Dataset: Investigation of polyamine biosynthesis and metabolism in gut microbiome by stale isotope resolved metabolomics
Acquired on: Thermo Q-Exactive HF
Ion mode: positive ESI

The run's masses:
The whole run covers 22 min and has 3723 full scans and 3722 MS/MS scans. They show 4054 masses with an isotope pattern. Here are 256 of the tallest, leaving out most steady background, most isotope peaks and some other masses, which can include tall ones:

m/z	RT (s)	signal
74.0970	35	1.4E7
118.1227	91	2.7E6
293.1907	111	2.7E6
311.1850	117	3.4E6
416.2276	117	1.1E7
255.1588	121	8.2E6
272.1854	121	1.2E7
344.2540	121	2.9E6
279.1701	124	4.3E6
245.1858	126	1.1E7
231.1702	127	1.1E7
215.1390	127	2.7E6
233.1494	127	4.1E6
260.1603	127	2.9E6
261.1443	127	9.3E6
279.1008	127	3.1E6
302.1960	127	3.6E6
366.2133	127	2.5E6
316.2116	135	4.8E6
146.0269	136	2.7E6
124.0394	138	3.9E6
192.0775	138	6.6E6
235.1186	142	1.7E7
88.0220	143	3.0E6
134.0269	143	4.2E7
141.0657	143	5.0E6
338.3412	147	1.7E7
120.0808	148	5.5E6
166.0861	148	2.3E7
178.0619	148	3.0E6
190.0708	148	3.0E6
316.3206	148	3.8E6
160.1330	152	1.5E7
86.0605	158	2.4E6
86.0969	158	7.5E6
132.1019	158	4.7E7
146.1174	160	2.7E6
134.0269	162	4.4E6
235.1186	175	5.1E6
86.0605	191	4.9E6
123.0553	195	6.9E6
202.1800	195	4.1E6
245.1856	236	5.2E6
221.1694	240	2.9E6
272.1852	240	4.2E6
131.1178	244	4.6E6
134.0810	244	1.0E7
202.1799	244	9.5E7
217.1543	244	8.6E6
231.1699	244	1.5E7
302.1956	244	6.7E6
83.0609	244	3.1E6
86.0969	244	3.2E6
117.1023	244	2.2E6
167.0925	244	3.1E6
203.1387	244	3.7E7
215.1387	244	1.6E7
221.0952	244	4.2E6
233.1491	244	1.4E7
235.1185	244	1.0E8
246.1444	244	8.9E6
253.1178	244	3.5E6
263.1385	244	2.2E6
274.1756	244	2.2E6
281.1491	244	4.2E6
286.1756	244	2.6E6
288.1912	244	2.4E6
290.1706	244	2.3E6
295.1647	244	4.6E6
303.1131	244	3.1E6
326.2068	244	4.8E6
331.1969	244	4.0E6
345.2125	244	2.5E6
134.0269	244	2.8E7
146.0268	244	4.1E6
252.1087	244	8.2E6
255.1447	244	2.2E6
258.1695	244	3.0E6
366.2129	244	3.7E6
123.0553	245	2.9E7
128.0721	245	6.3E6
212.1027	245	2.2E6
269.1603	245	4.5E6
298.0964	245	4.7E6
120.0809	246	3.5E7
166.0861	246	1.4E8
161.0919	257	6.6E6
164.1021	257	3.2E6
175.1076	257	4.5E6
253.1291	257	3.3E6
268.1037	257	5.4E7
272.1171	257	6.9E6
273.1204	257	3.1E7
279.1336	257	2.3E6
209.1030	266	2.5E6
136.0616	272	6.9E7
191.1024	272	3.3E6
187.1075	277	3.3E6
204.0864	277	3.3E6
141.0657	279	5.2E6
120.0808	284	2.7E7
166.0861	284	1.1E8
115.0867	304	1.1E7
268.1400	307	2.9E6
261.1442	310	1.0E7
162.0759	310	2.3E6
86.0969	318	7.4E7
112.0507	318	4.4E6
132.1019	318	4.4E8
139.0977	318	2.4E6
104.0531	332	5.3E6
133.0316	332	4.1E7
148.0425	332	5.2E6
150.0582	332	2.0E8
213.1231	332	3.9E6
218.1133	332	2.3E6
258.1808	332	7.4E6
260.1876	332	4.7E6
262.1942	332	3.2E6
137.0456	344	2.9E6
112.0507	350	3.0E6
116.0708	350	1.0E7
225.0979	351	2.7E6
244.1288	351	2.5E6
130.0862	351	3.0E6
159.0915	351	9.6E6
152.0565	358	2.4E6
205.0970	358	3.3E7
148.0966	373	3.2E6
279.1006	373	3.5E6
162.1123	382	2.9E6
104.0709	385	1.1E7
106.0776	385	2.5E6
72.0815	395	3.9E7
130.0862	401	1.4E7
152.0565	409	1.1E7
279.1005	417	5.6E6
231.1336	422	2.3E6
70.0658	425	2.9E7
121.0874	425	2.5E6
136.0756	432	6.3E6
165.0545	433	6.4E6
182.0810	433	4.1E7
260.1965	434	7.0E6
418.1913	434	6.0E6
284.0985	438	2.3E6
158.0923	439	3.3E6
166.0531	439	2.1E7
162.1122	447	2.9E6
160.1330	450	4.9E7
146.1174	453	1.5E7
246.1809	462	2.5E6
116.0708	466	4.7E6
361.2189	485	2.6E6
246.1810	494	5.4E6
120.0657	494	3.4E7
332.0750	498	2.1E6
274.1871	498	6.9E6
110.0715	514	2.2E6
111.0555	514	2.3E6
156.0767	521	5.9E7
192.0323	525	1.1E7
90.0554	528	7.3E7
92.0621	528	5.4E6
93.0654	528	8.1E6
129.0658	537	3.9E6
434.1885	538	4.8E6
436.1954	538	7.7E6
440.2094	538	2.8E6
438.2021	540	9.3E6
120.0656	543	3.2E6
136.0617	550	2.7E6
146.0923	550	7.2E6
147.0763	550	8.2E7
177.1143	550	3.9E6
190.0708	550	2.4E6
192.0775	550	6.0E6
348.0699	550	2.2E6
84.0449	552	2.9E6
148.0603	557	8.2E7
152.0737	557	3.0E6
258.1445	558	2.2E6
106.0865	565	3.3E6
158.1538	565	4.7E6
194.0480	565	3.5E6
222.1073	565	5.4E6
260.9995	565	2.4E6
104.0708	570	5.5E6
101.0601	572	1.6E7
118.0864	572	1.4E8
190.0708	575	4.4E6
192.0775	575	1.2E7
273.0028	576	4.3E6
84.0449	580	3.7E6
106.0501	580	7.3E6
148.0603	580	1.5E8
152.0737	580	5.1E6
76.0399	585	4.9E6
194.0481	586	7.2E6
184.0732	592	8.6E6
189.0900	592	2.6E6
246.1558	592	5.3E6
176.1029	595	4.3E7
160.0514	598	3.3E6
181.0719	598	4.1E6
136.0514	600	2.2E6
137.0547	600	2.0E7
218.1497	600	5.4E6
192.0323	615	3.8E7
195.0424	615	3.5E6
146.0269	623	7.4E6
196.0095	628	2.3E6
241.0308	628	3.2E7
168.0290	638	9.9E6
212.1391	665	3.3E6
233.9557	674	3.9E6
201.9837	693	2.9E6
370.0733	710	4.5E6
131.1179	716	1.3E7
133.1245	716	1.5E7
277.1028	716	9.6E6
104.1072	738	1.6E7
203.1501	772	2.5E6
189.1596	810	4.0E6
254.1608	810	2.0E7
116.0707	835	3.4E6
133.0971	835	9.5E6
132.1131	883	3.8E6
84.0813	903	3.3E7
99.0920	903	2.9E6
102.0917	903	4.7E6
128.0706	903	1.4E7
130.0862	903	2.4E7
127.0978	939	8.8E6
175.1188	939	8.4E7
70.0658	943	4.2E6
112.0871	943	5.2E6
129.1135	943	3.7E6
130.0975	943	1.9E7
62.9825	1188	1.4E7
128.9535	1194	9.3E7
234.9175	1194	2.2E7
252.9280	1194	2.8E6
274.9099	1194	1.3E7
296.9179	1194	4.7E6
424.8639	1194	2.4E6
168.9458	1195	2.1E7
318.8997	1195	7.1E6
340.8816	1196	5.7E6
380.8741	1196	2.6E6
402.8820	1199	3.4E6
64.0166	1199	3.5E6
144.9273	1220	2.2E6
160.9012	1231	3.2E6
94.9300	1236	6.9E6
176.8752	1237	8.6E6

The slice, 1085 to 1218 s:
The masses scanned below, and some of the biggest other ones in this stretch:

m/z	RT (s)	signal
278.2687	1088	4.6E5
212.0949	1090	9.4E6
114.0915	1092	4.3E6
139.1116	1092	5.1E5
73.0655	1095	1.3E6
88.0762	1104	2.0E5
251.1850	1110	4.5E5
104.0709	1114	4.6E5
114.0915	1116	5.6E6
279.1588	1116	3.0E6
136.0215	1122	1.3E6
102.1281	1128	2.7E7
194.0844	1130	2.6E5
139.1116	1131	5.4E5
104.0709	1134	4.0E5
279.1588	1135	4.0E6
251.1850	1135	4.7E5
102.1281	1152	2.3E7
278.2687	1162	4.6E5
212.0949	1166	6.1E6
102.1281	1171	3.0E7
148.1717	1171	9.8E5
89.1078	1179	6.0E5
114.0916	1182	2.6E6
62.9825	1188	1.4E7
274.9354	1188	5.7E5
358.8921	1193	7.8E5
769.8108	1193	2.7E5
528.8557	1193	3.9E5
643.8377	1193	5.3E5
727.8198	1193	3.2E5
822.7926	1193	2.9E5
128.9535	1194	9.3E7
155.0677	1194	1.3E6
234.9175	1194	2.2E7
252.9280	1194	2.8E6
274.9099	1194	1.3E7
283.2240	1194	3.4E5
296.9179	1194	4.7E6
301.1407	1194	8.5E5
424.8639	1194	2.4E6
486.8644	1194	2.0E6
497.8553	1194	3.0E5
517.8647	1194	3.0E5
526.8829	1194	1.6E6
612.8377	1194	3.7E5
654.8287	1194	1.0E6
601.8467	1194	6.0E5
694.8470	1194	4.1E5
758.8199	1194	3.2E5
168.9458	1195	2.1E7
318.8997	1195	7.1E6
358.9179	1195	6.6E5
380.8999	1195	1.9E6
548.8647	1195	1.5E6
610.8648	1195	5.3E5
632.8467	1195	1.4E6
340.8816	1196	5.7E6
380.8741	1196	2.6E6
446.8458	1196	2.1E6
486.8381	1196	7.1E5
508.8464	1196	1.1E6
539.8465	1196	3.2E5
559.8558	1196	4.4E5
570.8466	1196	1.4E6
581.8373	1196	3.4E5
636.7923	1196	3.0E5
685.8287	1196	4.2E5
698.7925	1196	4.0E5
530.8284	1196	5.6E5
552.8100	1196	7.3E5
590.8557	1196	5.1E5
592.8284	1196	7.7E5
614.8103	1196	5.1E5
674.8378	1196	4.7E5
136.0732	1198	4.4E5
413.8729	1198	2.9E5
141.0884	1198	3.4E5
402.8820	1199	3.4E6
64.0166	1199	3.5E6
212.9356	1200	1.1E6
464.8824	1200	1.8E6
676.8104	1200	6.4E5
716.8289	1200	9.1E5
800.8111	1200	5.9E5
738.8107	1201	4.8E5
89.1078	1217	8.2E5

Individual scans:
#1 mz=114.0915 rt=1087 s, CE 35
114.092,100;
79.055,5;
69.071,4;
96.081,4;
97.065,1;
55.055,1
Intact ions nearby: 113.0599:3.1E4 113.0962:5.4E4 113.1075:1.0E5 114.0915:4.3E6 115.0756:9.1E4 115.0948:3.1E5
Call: Likely Caprolactam, OC1=NCCCCC1 or a close isomer (C6H11NO, [M+H]+). (p = 0.74).
Peaks:
- m/z 55.055 C4H7+
- m/z 69.071 C5H9+
- m/z 79.055 C6H7+
- m/z 96.081 C6H10N+
- m/z 97.065 C6H9O+
- m/z 114.092 C6H12NO+ (precursor)
Structure candidates for C6H11NO [M+H]+, most likely first:
- Caprolactam, OC1=NCCCCC1 (0.18)
- Cyclohexanone oxime, ON=C1CCCCC1 (0.07)
- not listed (0.75)

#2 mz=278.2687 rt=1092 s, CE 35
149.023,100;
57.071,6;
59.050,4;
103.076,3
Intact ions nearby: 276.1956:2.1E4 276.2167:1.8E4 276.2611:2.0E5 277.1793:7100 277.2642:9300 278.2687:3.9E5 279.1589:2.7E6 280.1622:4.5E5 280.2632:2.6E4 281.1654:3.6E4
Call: Composition C15H36NO3+; not identified further. This ion alone may not settle the call.

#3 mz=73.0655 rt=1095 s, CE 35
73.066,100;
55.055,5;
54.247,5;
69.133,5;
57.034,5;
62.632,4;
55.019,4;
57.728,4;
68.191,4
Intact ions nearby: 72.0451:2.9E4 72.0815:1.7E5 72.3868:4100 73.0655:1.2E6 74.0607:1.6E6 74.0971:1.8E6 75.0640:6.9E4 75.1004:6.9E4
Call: Ion formula probably C4H9O+.

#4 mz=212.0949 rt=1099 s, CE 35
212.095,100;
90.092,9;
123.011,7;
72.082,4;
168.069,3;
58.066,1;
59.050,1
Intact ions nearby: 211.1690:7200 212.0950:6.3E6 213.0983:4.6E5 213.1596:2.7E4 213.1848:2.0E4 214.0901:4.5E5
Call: Composition C7H18NO4S+; not identified further. (p = 1.00).
Peaks:
- m/z 58.066 C3H8N+
- m/z 59.050 C3H7O+
- m/z 72.082 C4H10N+
- m/z 90.092 C4H12NO+
- m/z 123.011 C3H7O3S+
- m/z 168.069 C5H14NO3S+
- m/z 212.095 C7H18NO4S+ (precursor)

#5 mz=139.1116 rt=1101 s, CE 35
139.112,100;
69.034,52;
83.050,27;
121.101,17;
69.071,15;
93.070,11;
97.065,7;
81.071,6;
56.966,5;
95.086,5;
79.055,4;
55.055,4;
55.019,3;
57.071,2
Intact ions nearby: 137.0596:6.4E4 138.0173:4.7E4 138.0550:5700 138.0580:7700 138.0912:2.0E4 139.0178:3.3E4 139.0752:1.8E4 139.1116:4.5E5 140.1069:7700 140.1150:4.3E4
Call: Tentatively Isophorone, CC1=CC(=O)CC(C)(C)C1 (C9H14O, [M+H]+). (p = 0.51).
Peaks:
- m/z 55.019 C3H3O+
- m/z 55.055 C4H7+
- m/z 69.034 C4H5O+
- m/z 69.071 C5H9+
- m/z 79.055 C6H7+
- m/z 81.071 C6H9+
- m/z 83.050 C5H7O+
- m/z 93.070 C7H9+
- m/z 95.086 C7H11+
- m/z 97.065 C6H9O+
- m/z 121.101 C9H13+
- m/z 139.112 C9H15O+ (precursor)
Structure candidates for C9H14O [M+H]+, most likely first:
- Isophorone, CC1=CC(=O)CC(C)(C)C1 (0.51)
- 4-ethyl-3,4-dimethylcyclopent-2-en-1-one, CCC1(C)CC(=O)C=C1C (0.08)
- 2-ethylidene-4,4-dimethylcyclopentan-1-one, CC=C1CC(C)(C)CC1=O (0.05)
- 5-ethyl-3-methylcyclohex-2-en-1-one, CCC1CC(=O)C=C(C)C1 (0.04)
- 3,6-dimethylcyclohept-2-en-1-one, CC1=CC(=O)CC(C)CC1 (0.04)
- not listed (0.28)

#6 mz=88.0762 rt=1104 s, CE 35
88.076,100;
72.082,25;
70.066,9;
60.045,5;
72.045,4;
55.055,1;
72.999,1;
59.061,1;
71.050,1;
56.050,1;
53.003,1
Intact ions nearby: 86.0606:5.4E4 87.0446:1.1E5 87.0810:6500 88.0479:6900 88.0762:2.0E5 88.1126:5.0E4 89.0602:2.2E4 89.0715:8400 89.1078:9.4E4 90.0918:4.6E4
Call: Neutral losses: H2O to 70.066, C2H4 to 60.045.

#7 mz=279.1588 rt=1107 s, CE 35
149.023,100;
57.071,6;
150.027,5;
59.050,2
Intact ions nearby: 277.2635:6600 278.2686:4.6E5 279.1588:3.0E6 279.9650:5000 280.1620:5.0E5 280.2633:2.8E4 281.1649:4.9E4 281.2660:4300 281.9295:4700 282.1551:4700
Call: [M+H]+ of C16H22O4; a weak lead is Dibutyl phthalate, CCCCOC(=O)c1ccccc1C(=O)OCCCC or something close to it. (p = 0.55).
Peaks:
- m/z 57.071 C4H9+
- m/z 149.023 C8H5O3+

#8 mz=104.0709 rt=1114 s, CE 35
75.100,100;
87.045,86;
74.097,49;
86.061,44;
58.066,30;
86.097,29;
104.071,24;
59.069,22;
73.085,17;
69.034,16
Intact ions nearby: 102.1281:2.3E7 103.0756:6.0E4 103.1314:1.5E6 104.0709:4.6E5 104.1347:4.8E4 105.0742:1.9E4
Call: C4H10NO2+; most likely C4H9NO2 as [M+H]+. No structure assigned.

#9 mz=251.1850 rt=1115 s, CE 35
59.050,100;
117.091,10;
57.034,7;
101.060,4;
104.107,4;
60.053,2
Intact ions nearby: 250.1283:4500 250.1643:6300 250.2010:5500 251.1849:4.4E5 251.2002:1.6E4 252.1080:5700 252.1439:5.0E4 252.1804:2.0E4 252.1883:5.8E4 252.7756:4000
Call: [M+H]+ of C12H26O5; a weak lead is Tetrapropylene glycol, CC(O)COC(C)COC(C)COC(C)CO or something close to it. (p = 0.51).
Peaks:
- m/z 57.034 C3H5O+
- m/z 59.050 C3H7O+
- m/z 101.060 C5H9O2+
- m/z 117.091 C6H13O2+
Structure candidates for C12H26O5 [M+H]+, most likely first:
- Tetrapropylene glycol, CC(O)COC(C)COC(C)COC(C)CO (0.32)
- CC(O)COCC(C)OC(C)COCC(C)O (0.07)
- 1-[2-[2-(2-hydroxypropoxy)propoxy]propoxy]propan-2-ol, CC(O)COCC(C)OCC(C)OCC(C)O (0.06)
- 3-[3-[3-(3-hydroxypropoxy)propoxy]propoxy]propan-1-ol, OCCCOCCCOCCCOCCCO (0.04)
- not listed (0.51)

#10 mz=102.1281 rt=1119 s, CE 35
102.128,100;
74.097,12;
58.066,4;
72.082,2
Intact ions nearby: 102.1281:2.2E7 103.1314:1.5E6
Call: Likely Triethylamine, CCN(CC)CC (C6H15N, [M+H]+). (p = 0.77). Likely class: Organonitrogen compounds.
Peaks:
- m/z 58.066 C3H8N+
- m/z 72.082 C4H10N+
- m/z 74.097 C4H12N+
- m/z 102.128 C6H16N+ (precursor)
Structure candidates for C6H15N [M+H]+, most likely first:
- Triethylamine, CCN(CC)CC (0.77)
- not listed (0.23)

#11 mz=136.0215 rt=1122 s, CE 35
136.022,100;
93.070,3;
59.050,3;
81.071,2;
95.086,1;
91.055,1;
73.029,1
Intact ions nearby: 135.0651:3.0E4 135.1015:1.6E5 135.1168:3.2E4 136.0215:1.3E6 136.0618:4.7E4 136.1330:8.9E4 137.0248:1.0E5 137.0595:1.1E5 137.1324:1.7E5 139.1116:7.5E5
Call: Fragments with one fitting formula: 73.029 C3H5O2+.

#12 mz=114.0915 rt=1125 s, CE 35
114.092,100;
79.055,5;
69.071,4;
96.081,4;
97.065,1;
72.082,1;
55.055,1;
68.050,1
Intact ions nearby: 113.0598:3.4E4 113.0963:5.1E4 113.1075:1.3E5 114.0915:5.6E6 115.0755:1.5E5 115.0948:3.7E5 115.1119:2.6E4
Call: Likely Caprolactam, OC1=NCCCCC1 (C6H11NO, [M+H]+). (p = 0.72).
Peaks:
- m/z 55.055 C4H7+
- m/z 68.050 C4H6N+
- m/z 69.071 C5H9+
- m/z 72.082 C4H10N+
- m/z 79.055 C6H7+
- m/z 96.081 C6H10N+
- m/z 97.065 C6H9O+
- m/z 114.092 C6H12NO+ (precursor)
Structure candidates for C6H11NO [M+H]+, most likely first:
- Caprolactam, OC1=NCCCCC1 (0.72)
- not listed (0.28)

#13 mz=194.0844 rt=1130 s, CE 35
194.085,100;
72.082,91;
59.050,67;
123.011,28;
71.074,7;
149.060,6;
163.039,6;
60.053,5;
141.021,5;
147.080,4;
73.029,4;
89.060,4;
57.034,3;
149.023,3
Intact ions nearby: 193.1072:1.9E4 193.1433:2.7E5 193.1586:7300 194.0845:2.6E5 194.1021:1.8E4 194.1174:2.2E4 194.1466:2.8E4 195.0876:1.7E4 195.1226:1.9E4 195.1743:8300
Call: Ion formula probably C7H16NO3S+. (p = 0.88).
Peaks:
- m/z 59.050 C3H7O+
- m/z 72.082 C4H10N+
- m/z 73.029 C3H5O2+
- m/z 89.060 C4H9O2+
- m/z 123.011 C3H7O3S+
- m/z 194.085 C7H16NO3S+ (precursor)
Structure candidates for C7H16NO3S [M]+, most likely first:
- C=C[N+](C)(C)CCCS(=O)(=O)O (in silico) (0.08)
- CC=[N+](CC)CCCS(=O)(=O)O (in silico) (0.03)
- not listed (0.89)

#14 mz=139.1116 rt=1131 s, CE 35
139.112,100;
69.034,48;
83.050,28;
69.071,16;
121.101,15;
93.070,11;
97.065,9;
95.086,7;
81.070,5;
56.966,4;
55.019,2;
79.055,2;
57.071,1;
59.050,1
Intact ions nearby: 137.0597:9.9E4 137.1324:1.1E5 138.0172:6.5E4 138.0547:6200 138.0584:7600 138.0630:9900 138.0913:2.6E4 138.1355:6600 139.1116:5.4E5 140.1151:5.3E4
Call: Tentatively Isophorone, CC1=CC(=O)CC(C)(C)C1 (C9H14O, [M+H]+). (p = 0.50).
Peaks:
- m/z 55.019 C3H3O+
- m/z 69.034 C4H5O+
- m/z 69.071 C5H9+
- m/z 81.070 C6H9+
- m/z 83.050 C5H7O+
- m/z 93.070 C7H9+
- m/z 95.086 C7H11+
- m/z 97.065 C6H9O+
- m/z 121.101 C9H13+
- m/z 139.112 C9H15O+ (precursor)
Structure candidates for C9H14O [M+H]+, most likely first:
- Isophorone, CC1=CC(=O)CC(C)(C)C1 (0.50)
- 4-ethyl-3,4-dimethylcyclopent-2-en-1-one, CCC1(C)CC(=O)C=C1C (0.08)
- 2-ethylidene-4,4-dimethylcyclopentan-1-one, CC=C1CC(C)(C)CC1=O (0.05)
- 5-ethyl-3-methylcyclohex-2-en-1-one, CCC1CC(=O)C=C(C)C1 (0.04)
- 3,6-dimethylcyclohept-2-en-1-one, CC1=CC(=O)CC(C)CC1 (0.04)
- not listed (0.29)

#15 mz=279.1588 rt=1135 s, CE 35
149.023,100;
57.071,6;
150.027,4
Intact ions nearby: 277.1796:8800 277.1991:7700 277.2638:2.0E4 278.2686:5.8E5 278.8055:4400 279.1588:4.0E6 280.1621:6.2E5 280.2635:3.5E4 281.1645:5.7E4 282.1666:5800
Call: [M+H]+ of C16H22O4; a weak lead is Dibutyl phthalate, CCCCOC(=O)c1ccccc1C(=O)OCCCC or something close to it. (p = 0.55).
Peaks:
- m/z 57.071 C4H9+
- m/z 149.023 C8H5O3+

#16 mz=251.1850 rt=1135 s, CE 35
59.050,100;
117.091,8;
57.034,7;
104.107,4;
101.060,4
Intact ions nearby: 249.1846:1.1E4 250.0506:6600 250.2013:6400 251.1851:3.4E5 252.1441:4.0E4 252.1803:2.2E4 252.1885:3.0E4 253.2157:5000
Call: [M+H]+ of C12H26O5; a weak lead is Tetrapropylene glycol, CC(O)COC(C)COC(C)COC(C)CO or something close to it. (p = 0.51).
Peaks:
- m/z 57.034 C3H5O+
- m/z 59.050 C3H7O+
- m/z 117.091 C6H13O2+
Structure candidates for C12H26O5 [M+H]+, most likely first:
- Tetrapropylene glycol, CC(O)COC(C)COC(C)COC(C)CO (0.33)
- CC(O)COCC(C)OC(C)COCC(C)O (0.07)
- 1-[2-[2-(2-hydroxypropoxy)propoxy]propoxy]propan-2-ol, CC(O)COCC(C)OCC(C)OCC(C)O (0.06)
- 3-[3-[3-(3-hydroxypropoxy)propoxy]propoxy]propan-1-ol, OCCCOCCCOCCCOCCCO (0.04)
- not listed (0.50)

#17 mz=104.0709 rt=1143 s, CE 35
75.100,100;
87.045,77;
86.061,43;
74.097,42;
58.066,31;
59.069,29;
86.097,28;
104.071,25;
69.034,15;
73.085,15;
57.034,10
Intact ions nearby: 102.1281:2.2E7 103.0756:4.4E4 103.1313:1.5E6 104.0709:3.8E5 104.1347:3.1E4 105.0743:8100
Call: C4H10NO2+; most likely C4H9NO2 as [M+H]+. No structure assigned.

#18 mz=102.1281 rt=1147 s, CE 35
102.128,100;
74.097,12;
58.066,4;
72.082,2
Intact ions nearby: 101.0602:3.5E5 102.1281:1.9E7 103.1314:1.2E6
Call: Likely Triethylamine, CCN(CC)CC (C6H15N, [M+H]+). (p = 0.77). Likely class: Organonitrogen compounds.
Peaks:
- m/z 58.066 C3H8N+
- m/z 72.082 C4H10N+
- m/z 74.097 C4H12N+
- m/z 102.128 C6H16N+ (precursor)
Structure candidates for C6H15N [M+H]+, most likely first:
- Triethylamine, CCN(CC)CC (0.77)
- not listed (0.23)

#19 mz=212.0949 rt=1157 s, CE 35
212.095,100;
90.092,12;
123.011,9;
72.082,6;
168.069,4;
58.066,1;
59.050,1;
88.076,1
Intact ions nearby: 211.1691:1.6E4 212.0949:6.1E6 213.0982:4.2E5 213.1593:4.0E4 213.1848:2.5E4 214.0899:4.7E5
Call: Composition C7H18NO4S+; not identified further. (p = 1.00).
Peaks:
- m/z 58.066 C3H8N+
- m/z 59.050 C3H7O+
- m/z 72.082 C4H10N+
- m/z 88.076 C4H10NO+
- m/z 90.092 C4H12NO+
- m/z 123.011 C3H7O3S+
- m/z 168.069 C5H14NO3S+
- m/z 212.095 C7H18NO4S+ (precursor)

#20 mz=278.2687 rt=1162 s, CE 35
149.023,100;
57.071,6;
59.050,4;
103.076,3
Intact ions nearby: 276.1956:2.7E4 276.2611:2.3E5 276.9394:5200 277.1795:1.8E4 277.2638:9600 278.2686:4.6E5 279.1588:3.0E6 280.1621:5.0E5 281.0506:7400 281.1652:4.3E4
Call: Composition C15H36NO3+; not identified further. This ion alone may not settle the call.

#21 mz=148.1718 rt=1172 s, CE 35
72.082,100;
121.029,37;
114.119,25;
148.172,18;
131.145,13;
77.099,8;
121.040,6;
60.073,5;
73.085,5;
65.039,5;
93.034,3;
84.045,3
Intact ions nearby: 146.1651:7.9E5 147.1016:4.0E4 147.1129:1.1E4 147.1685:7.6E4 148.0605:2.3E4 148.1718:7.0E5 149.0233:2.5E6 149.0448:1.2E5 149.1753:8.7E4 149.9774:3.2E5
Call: Likely spermidine, NCCCCNCCCN (C7H19N3, [M+H]+). The selected precursor is its M+2 isotope peak. (p = 0.85)

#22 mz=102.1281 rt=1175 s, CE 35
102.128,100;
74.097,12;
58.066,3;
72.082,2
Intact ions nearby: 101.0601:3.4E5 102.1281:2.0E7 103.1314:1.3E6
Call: Likely Triethylamine, CCN(CC)CC (C6H15N, [M+H]+). (p = 0.77).
Peaks:
- m/z 58.066 C3H8N+
- m/z 72.082 C4H10N+
- m/z 74.097 C4H12N+
- m/z 102.128 C6H16N+ (precursor)
Structure candidates for C6H15N [M+H]+, most likely first:
- Triethylamine, CCN(CC)CC (0.77)
- not listed (0.23)

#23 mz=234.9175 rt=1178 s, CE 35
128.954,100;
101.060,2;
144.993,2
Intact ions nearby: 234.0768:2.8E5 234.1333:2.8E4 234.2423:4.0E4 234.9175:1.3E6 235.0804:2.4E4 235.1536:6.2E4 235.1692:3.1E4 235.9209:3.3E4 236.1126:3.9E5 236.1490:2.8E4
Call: Reads as inorganic or metal-containing ion. (p = 0.80)

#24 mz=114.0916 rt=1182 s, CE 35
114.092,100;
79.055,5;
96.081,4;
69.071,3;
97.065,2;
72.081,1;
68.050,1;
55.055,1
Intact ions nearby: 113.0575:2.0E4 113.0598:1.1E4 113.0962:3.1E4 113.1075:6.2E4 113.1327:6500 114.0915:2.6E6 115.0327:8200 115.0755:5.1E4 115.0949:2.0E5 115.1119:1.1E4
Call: Likely Caprolactam, OC1=NCCCCC1 (C6H11NO, [M+H]+). (p = 0.72).
Peaks:
- m/z 55.055 C4H7+
- m/z 68.050 C4H6N+
- m/z 69.071 C5H9+
- m/z 72.081 C4H10N+
- m/z 79.055 C6H7+
- m/z 96.081 C6H10N+
- m/z 97.065 C6H9O+
- m/z 114.092 C6H12NO+ (precursor)
Structure candidates for C6H11NO [M+H]+, most likely first:
- Caprolactam, OC1=NCCCCC1 (0.72)
- not listed (0.28)

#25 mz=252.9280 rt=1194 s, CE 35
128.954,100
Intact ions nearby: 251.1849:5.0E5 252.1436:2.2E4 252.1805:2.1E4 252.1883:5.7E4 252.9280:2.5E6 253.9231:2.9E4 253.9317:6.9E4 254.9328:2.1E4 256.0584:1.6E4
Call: Reads as inorganic or metal-containing ion. (p = 0.80)

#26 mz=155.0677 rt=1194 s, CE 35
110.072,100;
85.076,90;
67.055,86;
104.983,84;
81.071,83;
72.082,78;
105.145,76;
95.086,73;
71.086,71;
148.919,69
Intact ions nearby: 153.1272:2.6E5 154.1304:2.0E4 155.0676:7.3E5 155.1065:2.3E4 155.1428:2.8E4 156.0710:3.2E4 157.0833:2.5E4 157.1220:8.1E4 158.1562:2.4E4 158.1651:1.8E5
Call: Composition C6H12NaO3+; not identified further. This ion alone may not settle the call. Some main peaks are unassigned, so the spectrum may be mixed.

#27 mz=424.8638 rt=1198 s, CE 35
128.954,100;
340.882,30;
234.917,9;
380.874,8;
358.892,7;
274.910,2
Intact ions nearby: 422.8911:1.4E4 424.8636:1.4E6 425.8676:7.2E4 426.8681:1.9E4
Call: Reads as inorganic or metal-containing ion. (p = 0.80)

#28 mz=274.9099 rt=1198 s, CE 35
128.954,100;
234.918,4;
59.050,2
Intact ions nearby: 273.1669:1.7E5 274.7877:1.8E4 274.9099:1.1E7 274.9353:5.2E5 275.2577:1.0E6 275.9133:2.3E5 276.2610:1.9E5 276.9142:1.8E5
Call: Reads as inorganic or metal-containing ion. (p = 0.80)

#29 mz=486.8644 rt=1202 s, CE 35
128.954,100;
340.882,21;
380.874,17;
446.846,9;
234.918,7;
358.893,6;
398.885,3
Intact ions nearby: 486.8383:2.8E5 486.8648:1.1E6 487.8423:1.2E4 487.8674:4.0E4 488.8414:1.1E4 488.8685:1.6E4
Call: Reads as inorganic or metal-containing ion. (p = 0.80)

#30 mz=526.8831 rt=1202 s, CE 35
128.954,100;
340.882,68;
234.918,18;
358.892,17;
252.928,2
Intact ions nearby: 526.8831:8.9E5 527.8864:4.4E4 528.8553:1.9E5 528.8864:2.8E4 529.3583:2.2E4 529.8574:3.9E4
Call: Reads as inorganic or metal-containing ion. (p = 0.80)

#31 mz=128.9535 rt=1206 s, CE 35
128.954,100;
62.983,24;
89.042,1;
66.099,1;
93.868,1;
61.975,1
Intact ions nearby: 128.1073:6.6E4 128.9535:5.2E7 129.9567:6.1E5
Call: Reads as inorganic or metal-containing ion. (p = 0.65)

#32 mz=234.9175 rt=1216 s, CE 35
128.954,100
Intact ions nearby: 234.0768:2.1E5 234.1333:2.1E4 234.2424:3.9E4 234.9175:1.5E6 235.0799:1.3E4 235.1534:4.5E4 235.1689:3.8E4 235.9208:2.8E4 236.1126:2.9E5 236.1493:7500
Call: Reads as inorganic or metal-containing ion. (p = 0.80)

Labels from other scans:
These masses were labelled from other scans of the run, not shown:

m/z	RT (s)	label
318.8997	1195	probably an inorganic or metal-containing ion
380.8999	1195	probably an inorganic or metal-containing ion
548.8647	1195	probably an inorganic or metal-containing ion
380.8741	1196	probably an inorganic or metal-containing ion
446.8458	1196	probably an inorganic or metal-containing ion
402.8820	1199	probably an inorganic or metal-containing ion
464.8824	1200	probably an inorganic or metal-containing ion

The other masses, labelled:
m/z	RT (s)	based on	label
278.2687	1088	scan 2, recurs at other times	probably C15H36NO3+ (perhaps background, or a peak's tail)
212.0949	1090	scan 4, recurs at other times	C7H18NO4S+ (perhaps background, or a peak's tail)
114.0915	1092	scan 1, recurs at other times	likely Caprolactam or an isomer, C6H11NO [M+H]+, usually a lab contaminant (perhaps background, or a peak's tail)
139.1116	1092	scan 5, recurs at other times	tentatively Isophorone, C9H14O [M+H]+ (perhaps background, or a peak's tail)
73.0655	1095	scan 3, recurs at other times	tentatively C4H9O+ (perhaps background, or a peak's tail)
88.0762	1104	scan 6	no label
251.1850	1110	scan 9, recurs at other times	tentatively Tetrapropylene glycol or an isomer, C12H26O5 [M+H]+, usually a lab contaminant (perhaps background, or a peak's tail)
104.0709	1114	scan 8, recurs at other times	probably C4H9NO2 [M+H]+ (perhaps background, or a peak's tail)
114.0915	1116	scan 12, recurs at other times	likely Caprolactam, C6H11NO [M+H]+, usually a lab contaminant (perhaps background, or a peak's tail)
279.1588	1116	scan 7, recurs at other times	tentatively Dibutyl phthalate or an isomer, C16H22O4 [M+H]+, usually a lab contaminant (perhaps background, or a peak's tail)
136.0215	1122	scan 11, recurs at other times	no label (perhaps background, or a peak's tail)
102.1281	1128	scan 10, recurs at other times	likely Triethylamine, C6H15N [M+H]+, usually a lab contaminant (perhaps background, or a peak's tail)
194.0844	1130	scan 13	tentatively C7H16NO3S+
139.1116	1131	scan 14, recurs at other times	tentatively Isophorone, C9H14O [M+H]+ (perhaps background, or a peak's tail)
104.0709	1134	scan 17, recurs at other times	probably C4H9NO2 [M+H]+ (perhaps background, or a peak's tail)
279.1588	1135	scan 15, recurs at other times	tentatively Dibutyl phthalate or an isomer, C16H22O4 [M+H]+, usually a lab contaminant (perhaps background, or a peak's tail)
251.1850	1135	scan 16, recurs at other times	tentatively Tetrapropylene glycol or an isomer, C12H26O5 [M+H]+, usually a lab contaminant (perhaps background, or a peak's tail)
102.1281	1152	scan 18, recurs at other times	likely Triethylamine, C6H15N [M+H]+, usually a lab contaminant (perhaps background, or a peak's tail)
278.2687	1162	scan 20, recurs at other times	probably C15H36NO3+ (perhaps background, or a peak's tail)
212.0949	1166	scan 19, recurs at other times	C7H18NO4S+ (perhaps background, or a peak's tail)
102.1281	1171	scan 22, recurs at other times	likely Triethylamine, C6H15N [M+H]+, usually a lab contaminant (perhaps background, or a peak's tail)
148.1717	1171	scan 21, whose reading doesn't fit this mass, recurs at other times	no label (perhaps background, or a peak's tail)
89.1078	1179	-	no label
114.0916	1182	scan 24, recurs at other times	likely Caprolactam, C6H11NO [M+H]+, usually a lab contaminant (perhaps background, or a peak's tail)
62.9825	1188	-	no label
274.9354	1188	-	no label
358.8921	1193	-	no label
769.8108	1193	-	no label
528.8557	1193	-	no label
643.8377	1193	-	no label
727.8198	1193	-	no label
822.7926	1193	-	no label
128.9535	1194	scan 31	probably an inorganic or metal-containing ion
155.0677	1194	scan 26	probably C6H12NaO3+ (the spectrum may be mixed)
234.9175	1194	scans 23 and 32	probably an inorganic or metal-containing ion
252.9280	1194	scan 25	probably an inorganic or metal-containing ion
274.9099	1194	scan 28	probably an inorganic or metal-containing ion
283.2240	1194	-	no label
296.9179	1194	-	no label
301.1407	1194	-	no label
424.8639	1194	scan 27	probably an inorganic or metal-containing ion
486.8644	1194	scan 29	probably an inorganic or metal-containing ion
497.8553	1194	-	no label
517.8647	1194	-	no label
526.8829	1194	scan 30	probably an inorganic or metal-containing ion
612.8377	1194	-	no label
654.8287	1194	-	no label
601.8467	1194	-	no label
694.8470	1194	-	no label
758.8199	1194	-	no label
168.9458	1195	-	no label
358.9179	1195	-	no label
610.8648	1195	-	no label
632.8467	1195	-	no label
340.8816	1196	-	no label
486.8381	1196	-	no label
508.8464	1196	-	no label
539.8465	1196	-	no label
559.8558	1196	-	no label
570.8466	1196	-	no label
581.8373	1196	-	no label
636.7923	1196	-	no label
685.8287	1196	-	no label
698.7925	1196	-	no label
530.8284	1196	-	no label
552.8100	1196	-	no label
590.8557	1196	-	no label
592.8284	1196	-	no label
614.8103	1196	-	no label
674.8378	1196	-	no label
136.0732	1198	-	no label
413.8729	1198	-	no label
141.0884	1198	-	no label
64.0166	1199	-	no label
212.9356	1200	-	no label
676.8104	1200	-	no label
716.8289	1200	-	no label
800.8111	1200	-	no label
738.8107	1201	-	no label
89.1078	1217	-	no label